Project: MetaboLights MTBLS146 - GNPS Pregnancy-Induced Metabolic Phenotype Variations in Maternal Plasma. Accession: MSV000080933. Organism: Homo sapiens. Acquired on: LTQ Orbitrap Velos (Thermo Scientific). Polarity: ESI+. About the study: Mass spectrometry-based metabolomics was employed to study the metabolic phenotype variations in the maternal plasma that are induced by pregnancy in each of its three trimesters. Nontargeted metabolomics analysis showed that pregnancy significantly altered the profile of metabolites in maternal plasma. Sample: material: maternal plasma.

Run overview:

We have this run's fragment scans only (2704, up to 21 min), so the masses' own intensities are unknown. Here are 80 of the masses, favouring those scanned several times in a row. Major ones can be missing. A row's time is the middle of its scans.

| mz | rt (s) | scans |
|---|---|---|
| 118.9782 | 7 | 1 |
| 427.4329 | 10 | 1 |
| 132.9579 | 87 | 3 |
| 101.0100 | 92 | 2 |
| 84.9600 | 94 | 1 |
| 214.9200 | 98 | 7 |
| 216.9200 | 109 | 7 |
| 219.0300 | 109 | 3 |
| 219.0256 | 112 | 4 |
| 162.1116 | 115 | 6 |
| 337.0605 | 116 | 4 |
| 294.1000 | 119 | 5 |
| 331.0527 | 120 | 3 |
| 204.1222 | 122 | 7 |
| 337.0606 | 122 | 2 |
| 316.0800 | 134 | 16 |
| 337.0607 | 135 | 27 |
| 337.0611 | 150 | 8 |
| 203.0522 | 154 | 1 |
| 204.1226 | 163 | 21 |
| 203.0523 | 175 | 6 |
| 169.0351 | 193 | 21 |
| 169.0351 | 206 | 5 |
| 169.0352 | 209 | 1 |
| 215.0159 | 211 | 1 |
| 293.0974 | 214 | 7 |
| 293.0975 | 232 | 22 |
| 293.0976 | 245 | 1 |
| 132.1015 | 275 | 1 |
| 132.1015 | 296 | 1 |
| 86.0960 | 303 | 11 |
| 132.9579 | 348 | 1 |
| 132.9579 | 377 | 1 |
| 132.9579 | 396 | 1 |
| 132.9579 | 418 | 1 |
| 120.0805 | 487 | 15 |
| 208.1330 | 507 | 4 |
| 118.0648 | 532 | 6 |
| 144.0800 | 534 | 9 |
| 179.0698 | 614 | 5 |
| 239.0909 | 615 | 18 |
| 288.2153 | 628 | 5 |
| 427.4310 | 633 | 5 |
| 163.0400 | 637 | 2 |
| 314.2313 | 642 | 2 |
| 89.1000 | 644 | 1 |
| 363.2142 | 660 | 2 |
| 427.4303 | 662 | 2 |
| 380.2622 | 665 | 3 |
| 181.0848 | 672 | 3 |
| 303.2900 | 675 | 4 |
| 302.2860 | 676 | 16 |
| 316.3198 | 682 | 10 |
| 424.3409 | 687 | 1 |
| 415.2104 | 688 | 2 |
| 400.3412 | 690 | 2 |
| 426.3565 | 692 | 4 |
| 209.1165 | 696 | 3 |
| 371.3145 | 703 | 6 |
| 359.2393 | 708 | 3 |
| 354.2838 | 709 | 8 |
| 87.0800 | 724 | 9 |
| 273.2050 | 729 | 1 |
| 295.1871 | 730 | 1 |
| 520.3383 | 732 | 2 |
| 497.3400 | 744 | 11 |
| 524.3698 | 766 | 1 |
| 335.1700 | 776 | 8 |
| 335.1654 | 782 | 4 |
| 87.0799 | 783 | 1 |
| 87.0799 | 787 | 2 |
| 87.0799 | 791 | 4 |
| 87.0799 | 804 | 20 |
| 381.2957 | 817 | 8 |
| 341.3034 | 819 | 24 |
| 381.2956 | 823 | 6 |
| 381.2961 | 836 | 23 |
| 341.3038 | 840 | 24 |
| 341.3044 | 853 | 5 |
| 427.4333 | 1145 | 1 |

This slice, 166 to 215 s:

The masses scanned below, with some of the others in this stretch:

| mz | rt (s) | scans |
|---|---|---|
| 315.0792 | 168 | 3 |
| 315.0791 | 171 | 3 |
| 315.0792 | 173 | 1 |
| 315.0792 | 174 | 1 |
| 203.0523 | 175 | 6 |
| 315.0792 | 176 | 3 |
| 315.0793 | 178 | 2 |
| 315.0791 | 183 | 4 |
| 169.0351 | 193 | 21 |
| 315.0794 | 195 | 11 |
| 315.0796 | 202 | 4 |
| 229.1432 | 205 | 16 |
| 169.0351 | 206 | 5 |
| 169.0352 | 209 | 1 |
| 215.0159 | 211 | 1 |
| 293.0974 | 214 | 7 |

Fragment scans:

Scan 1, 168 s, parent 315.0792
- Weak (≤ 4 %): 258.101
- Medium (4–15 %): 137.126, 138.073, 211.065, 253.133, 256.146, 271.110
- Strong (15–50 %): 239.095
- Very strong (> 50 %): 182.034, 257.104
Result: Tentative composition C10H16N2NaO8+. This scan alone may not settle the call. Much of the strong signal is not assigned to this ion.

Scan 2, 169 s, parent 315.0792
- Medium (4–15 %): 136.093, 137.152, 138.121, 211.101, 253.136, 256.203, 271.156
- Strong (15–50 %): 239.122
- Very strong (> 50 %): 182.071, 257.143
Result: Tentative composition C10H16N2NaO8+. This scan alone may not settle the call. Much of the strong signal is not assigned to this ion.

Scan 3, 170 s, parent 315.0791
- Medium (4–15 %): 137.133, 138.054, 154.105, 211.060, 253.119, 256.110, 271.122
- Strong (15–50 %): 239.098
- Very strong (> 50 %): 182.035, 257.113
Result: Tentative composition C10H16N2NaO8+. This scan alone may not settle the call. Much of the strong signal is not assigned to this ion.

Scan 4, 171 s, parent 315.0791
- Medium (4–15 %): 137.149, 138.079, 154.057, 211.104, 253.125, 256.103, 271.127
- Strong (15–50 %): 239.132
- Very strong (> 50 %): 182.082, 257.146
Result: Tentative composition C10H16N2NaO8+. This scan alone may not settle the call. Much of the strong signal is not assigned to this ion.

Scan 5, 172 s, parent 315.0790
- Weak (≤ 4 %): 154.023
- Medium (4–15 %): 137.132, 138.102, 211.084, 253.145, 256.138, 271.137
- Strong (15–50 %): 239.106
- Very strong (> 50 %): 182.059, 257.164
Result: Tentative composition C10H16N2NaO8+. This scan alone may not settle the call. Much of the strong signal is not assigned to this ion.

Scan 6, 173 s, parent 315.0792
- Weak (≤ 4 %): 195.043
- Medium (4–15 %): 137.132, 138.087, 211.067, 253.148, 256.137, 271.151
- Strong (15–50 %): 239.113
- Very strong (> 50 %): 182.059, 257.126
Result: Tentative composition C10H16N2NaO8+. This scan alone may not settle the call. Much of the strong signal is not assigned to this ion.

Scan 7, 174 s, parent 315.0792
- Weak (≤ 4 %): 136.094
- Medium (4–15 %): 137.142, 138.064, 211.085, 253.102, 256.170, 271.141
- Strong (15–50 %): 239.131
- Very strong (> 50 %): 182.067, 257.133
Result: Tentative composition C10H16N2NaO8+. This scan alone may not settle the call. Much of the strong signal is not assigned to this ion.

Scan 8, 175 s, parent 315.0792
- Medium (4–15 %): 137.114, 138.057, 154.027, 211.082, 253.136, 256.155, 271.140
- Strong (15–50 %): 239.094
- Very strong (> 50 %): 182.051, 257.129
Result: Composition C10H16N2NaO8+; not identified further. This scan alone may not settle the call. Much of the strong signal is not assigned to this ion.

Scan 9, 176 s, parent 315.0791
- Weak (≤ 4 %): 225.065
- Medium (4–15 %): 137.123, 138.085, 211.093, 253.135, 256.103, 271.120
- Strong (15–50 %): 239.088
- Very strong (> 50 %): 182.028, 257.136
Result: Tentative composition C10H16N2NaO8+. This scan alone may not settle the call. Much of the strong signal is not assigned to this ion.

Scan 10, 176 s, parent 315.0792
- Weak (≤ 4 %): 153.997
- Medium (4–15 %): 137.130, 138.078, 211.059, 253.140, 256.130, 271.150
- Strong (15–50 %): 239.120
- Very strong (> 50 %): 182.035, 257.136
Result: Tentative composition C10H16N2NaO8+. This scan alone may not settle the call. Much of the strong signal is not assigned to this ion.

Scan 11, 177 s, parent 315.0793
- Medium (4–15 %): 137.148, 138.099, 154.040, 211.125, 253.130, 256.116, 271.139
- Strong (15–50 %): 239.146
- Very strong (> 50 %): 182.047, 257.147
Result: Tentative composition C10H16N2NaO8+. This scan alone may not settle the call. Much of the strong signal is not assigned to this ion.

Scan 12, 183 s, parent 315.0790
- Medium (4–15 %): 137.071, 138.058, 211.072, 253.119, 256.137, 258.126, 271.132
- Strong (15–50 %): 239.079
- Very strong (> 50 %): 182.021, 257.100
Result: Tentative composition C10H16N2NaO8+. This scan alone may not settle the call. Much of the strong signal is not assigned to this ion.

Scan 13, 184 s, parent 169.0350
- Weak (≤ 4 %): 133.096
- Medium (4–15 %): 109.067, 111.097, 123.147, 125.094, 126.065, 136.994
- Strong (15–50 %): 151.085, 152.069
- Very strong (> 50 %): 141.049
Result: Tentative composition C5H5N4O3+. This scan alone may not settle the call. Much of the strong signal is not assigned to this ion.

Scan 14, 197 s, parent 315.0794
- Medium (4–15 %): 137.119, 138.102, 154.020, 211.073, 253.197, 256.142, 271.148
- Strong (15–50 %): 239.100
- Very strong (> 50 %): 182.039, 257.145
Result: Tentative composition C10H16N2NaO8+. This scan alone may not settle the call. Much of the strong signal is not assigned to this ion.

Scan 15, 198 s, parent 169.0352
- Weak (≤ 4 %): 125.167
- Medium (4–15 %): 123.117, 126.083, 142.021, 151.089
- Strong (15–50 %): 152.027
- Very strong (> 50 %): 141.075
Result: Composition C5H5N4O3+; not identified further. This scan alone may not settle the call. Much of the strong signal is not assigned to this ion.

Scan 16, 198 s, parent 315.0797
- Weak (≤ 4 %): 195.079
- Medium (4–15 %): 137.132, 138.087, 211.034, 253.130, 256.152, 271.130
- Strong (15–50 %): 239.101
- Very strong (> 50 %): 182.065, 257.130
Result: Composition C10H16N2NaO8+; not identified further. This scan alone may not settle the call. Much of the strong signal is not assigned to this ion.

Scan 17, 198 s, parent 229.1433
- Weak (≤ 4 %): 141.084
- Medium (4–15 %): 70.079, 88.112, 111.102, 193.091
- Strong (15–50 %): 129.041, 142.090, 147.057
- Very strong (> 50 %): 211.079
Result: Tentative composition C12H21O4+. This scan alone may not settle the call. Much of the strong signal is not assigned to this ion.

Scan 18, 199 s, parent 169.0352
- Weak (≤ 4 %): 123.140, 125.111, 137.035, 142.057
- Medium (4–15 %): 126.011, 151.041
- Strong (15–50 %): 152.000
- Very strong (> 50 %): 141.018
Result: Likely Uric acid, O=c1[nH]c(=O)c2[nH]c(O)nc2[nH]1 (C5H4N4O3, [M+H]+). This scan alone may not settle the call.
Possible structures for C5H4N4O3 [M+H]+ (probability): Uric acid, O=c1[nH]c(=O)c2[nH]c(O)nc2[nH]1, p=0.77; something else, p=0.23

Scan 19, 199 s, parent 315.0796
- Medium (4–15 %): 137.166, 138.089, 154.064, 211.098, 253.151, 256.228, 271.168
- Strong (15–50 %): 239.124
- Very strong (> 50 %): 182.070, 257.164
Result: Composition C10H16N2NaO8+; not identified further. This scan alone may not settle the call. Much of the strong signal is not assigned to this ion.

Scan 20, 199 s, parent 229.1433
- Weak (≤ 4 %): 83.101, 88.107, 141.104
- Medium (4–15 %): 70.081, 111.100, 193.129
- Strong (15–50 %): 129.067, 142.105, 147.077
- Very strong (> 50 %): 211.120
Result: Tentative composition C12H21O4+. This scan alone may not settle the call. Much of the strong signal is not assigned to this ion.

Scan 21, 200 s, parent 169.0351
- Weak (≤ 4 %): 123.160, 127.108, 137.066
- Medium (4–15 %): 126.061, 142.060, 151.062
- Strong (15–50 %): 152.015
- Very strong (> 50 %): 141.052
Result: Composition C5H5N4O3+; not identified further. This scan alone may not settle the call. Much of the strong signal is not assigned to this ion.

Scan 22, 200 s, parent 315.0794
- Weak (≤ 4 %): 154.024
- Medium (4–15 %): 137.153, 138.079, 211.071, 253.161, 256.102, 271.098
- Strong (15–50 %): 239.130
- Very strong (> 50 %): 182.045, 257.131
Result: Composition C10H16N2NaO8+; not identified further. This scan alone may not settle the call. Much of the strong signal is not assigned to this ion.

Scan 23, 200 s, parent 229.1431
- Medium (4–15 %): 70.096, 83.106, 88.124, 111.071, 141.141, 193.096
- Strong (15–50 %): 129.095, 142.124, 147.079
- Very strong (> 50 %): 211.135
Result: Tentative composition C12H21O4+. This scan alone may not settle the call. Much of the strong signal is not assigned to this ion.

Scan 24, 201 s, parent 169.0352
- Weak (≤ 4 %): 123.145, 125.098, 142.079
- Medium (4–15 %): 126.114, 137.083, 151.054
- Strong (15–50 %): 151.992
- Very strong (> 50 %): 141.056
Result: Tentative composition C5H5N4O3+. This scan alone may not settle the call. Much of the strong signal is not assigned to this ion.

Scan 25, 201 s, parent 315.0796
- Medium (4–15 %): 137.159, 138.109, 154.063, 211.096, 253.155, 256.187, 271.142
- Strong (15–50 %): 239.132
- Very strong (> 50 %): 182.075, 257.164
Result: Composition C10H16N2NaO8+; not identified further. This scan alone may not settle the call. Much of the strong signal is not assigned to this ion.

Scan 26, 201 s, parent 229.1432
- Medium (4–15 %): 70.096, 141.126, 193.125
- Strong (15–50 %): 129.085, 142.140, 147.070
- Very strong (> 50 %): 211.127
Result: Tentative composition C12H21O4+. This scan alone may not settle the call. Much of the strong signal is not assigned to this ion.

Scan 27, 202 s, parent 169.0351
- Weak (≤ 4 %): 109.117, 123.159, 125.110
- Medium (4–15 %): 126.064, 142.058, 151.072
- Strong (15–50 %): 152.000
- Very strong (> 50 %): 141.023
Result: Tentative composition C5H5N4O3+. This scan alone may not settle the call. Much of the strong signal is not assigned to this ion.

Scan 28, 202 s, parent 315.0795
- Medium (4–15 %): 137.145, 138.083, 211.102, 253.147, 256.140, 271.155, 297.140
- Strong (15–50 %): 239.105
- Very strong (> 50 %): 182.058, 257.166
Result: Tentative composition C10H16N2NaO8+. This scan alone may not settle the call. Much of the strong signal is not assigned to this ion.

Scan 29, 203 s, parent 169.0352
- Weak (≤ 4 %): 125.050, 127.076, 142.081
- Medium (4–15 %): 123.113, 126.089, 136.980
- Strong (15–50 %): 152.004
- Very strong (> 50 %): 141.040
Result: Likely Uric acid, O=c1[nH]c(=O)c2[nH]c(O)nc2[nH]1 (C5H4N4O3, [M+H]+). Class: Imidazopyrimidines. This scan alone may not settle the call.
Possible structures for C5H4N4O3 [M+H]+ (probability): Uric acid, O=c1[nH]c(=O)c2[nH]c(O)nc2[nH]1, p=0.81; 2,4-dihydro-1H-pyrazolo[4,3-d]pyrimidine-3,5,7-trione, O=c1[nH]c(=O)c2[nH][nH]c(=O)c2[nH]1, p=0.03; something else, p=0.16
Peak formulas, by exact mass: m/z 141.040 C4H5N4O2+

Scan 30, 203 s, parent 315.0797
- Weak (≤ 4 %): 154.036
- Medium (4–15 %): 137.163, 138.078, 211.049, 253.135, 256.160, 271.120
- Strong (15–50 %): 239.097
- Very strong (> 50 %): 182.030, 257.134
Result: Tentative composition C10H16N2NaO8+. This scan alone may not settle the call. Much of the strong signal is not assigned to this ion.

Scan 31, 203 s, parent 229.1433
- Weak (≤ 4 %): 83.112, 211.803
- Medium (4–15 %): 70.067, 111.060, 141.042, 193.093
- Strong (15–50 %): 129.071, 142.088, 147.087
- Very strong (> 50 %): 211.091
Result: Tentative composition C12H21O4+. This scan alone may not settle the call. Much of the strong signal is not assigned to this ion.

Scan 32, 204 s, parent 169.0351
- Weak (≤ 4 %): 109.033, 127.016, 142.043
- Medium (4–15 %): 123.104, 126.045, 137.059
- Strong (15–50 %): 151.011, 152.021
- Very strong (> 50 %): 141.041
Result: Likely Uric acid, O=c1[nH]c(=O)c2[nH]c(O)nc2[nH]1 (C5H4N4O3, [M+H]+). This scan alone may not settle the call.
Possible structures for C5H4N4O3 [M+H]+ (probability): Uric acid, O=c1[nH]c(=O)c2[nH]c(O)nc2[nH]1, p=0.78; something else, p=0.22
Peak formulas, by exact mass: m/z 141.041 C4H5N4O2+

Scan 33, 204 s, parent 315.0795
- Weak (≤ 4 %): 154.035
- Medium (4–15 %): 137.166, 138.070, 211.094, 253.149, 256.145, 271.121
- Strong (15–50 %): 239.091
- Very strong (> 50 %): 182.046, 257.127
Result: Tentative composition C10H16N2NaO8+. This scan alone may not settle the call. Much of the strong signal is not assigned to this ion.

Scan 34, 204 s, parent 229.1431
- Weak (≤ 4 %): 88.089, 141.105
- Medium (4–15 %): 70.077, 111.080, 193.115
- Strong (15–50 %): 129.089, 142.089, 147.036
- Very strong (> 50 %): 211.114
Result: Tentative composition C12H21O4+. This scan alone may not settle the call. Much of the strong signal is not assigned to this ion.

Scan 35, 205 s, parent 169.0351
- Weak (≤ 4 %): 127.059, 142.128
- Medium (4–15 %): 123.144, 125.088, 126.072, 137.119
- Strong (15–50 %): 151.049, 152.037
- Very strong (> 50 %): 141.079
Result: Composition C5H5N4O3+; not identified further. This scan alone may not settle the call. Much of the strong signal is not assigned to this ion.

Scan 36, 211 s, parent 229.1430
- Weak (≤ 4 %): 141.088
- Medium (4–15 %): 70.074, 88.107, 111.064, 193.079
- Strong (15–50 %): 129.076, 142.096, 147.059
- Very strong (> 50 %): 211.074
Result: Composition C12H21O4+; not identified further. This scan alone may not settle the call. Much of the strong signal is not assigned to this ion.

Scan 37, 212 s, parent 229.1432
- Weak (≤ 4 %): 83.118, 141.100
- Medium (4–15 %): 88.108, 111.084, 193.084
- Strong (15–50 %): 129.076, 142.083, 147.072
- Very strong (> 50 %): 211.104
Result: Tentative composition C12H21O4+. This scan alone may not settle the call. Much of the strong signal is not assigned to this ion.

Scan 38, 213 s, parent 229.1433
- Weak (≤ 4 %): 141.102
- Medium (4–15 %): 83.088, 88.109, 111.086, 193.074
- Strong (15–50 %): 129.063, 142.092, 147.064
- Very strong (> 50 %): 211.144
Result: Tentative composition C12H21O4+. This scan alone may not settle the call. Much of the strong signal is not assigned to this ion.

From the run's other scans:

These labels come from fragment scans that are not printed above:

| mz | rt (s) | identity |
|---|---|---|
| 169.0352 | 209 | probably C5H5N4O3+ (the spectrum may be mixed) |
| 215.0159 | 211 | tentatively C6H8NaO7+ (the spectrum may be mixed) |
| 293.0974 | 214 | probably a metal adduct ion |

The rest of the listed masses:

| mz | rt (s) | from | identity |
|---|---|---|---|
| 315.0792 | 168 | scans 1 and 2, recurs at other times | tentatively C10H16N2NaO8+ (the spectrum may be mixed) (perhaps background, or a peak's tail) |
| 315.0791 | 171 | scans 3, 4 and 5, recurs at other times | tentatively C10H16N2NaO8+ (the spectrum may be mixed) (perhaps background, or a peak's tail) |
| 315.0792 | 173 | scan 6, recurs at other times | tentatively C10H16N2NaO8+ (the spectrum may be mixed) (perhaps background, or a peak's tail) |
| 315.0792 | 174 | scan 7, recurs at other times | tentatively C10H16N2NaO8+ (the spectrum may be mixed) (perhaps background, or a peak's tail) |
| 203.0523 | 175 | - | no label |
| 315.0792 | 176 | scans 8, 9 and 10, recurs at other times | probably C10H16N2NaO8+ (the spectrum may be mixed) (perhaps background, or a peak's tail) |
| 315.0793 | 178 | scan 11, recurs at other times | tentatively C10H16N2NaO8+ (the spectrum may be mixed) (perhaps background, or a peak's tail) |
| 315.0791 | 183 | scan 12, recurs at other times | tentatively C10H16N2NaO8+ (the spectrum may be mixed) (perhaps background, or a peak's tail) |
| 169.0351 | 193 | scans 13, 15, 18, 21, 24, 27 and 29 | likely Uric acid, C5H4N4O3 [M+H]+ |
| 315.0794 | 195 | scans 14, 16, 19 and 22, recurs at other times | tentatively C10H16N2NaO8+ (the spectrum may be mixed) (perhaps background, or a peak's tail) |
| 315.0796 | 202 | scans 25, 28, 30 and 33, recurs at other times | probably C10H16N2NaO8+ (the spectrum may be mixed) (perhaps background, or a peak's tail) |
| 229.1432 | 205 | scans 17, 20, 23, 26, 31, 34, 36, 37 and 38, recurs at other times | tentatively C12H21O4+ (the spectrum may be mixed) (perhaps background, or a peak's tail) |
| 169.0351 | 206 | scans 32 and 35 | likely Uric acid, C5H4N4O3 [M+H]+ |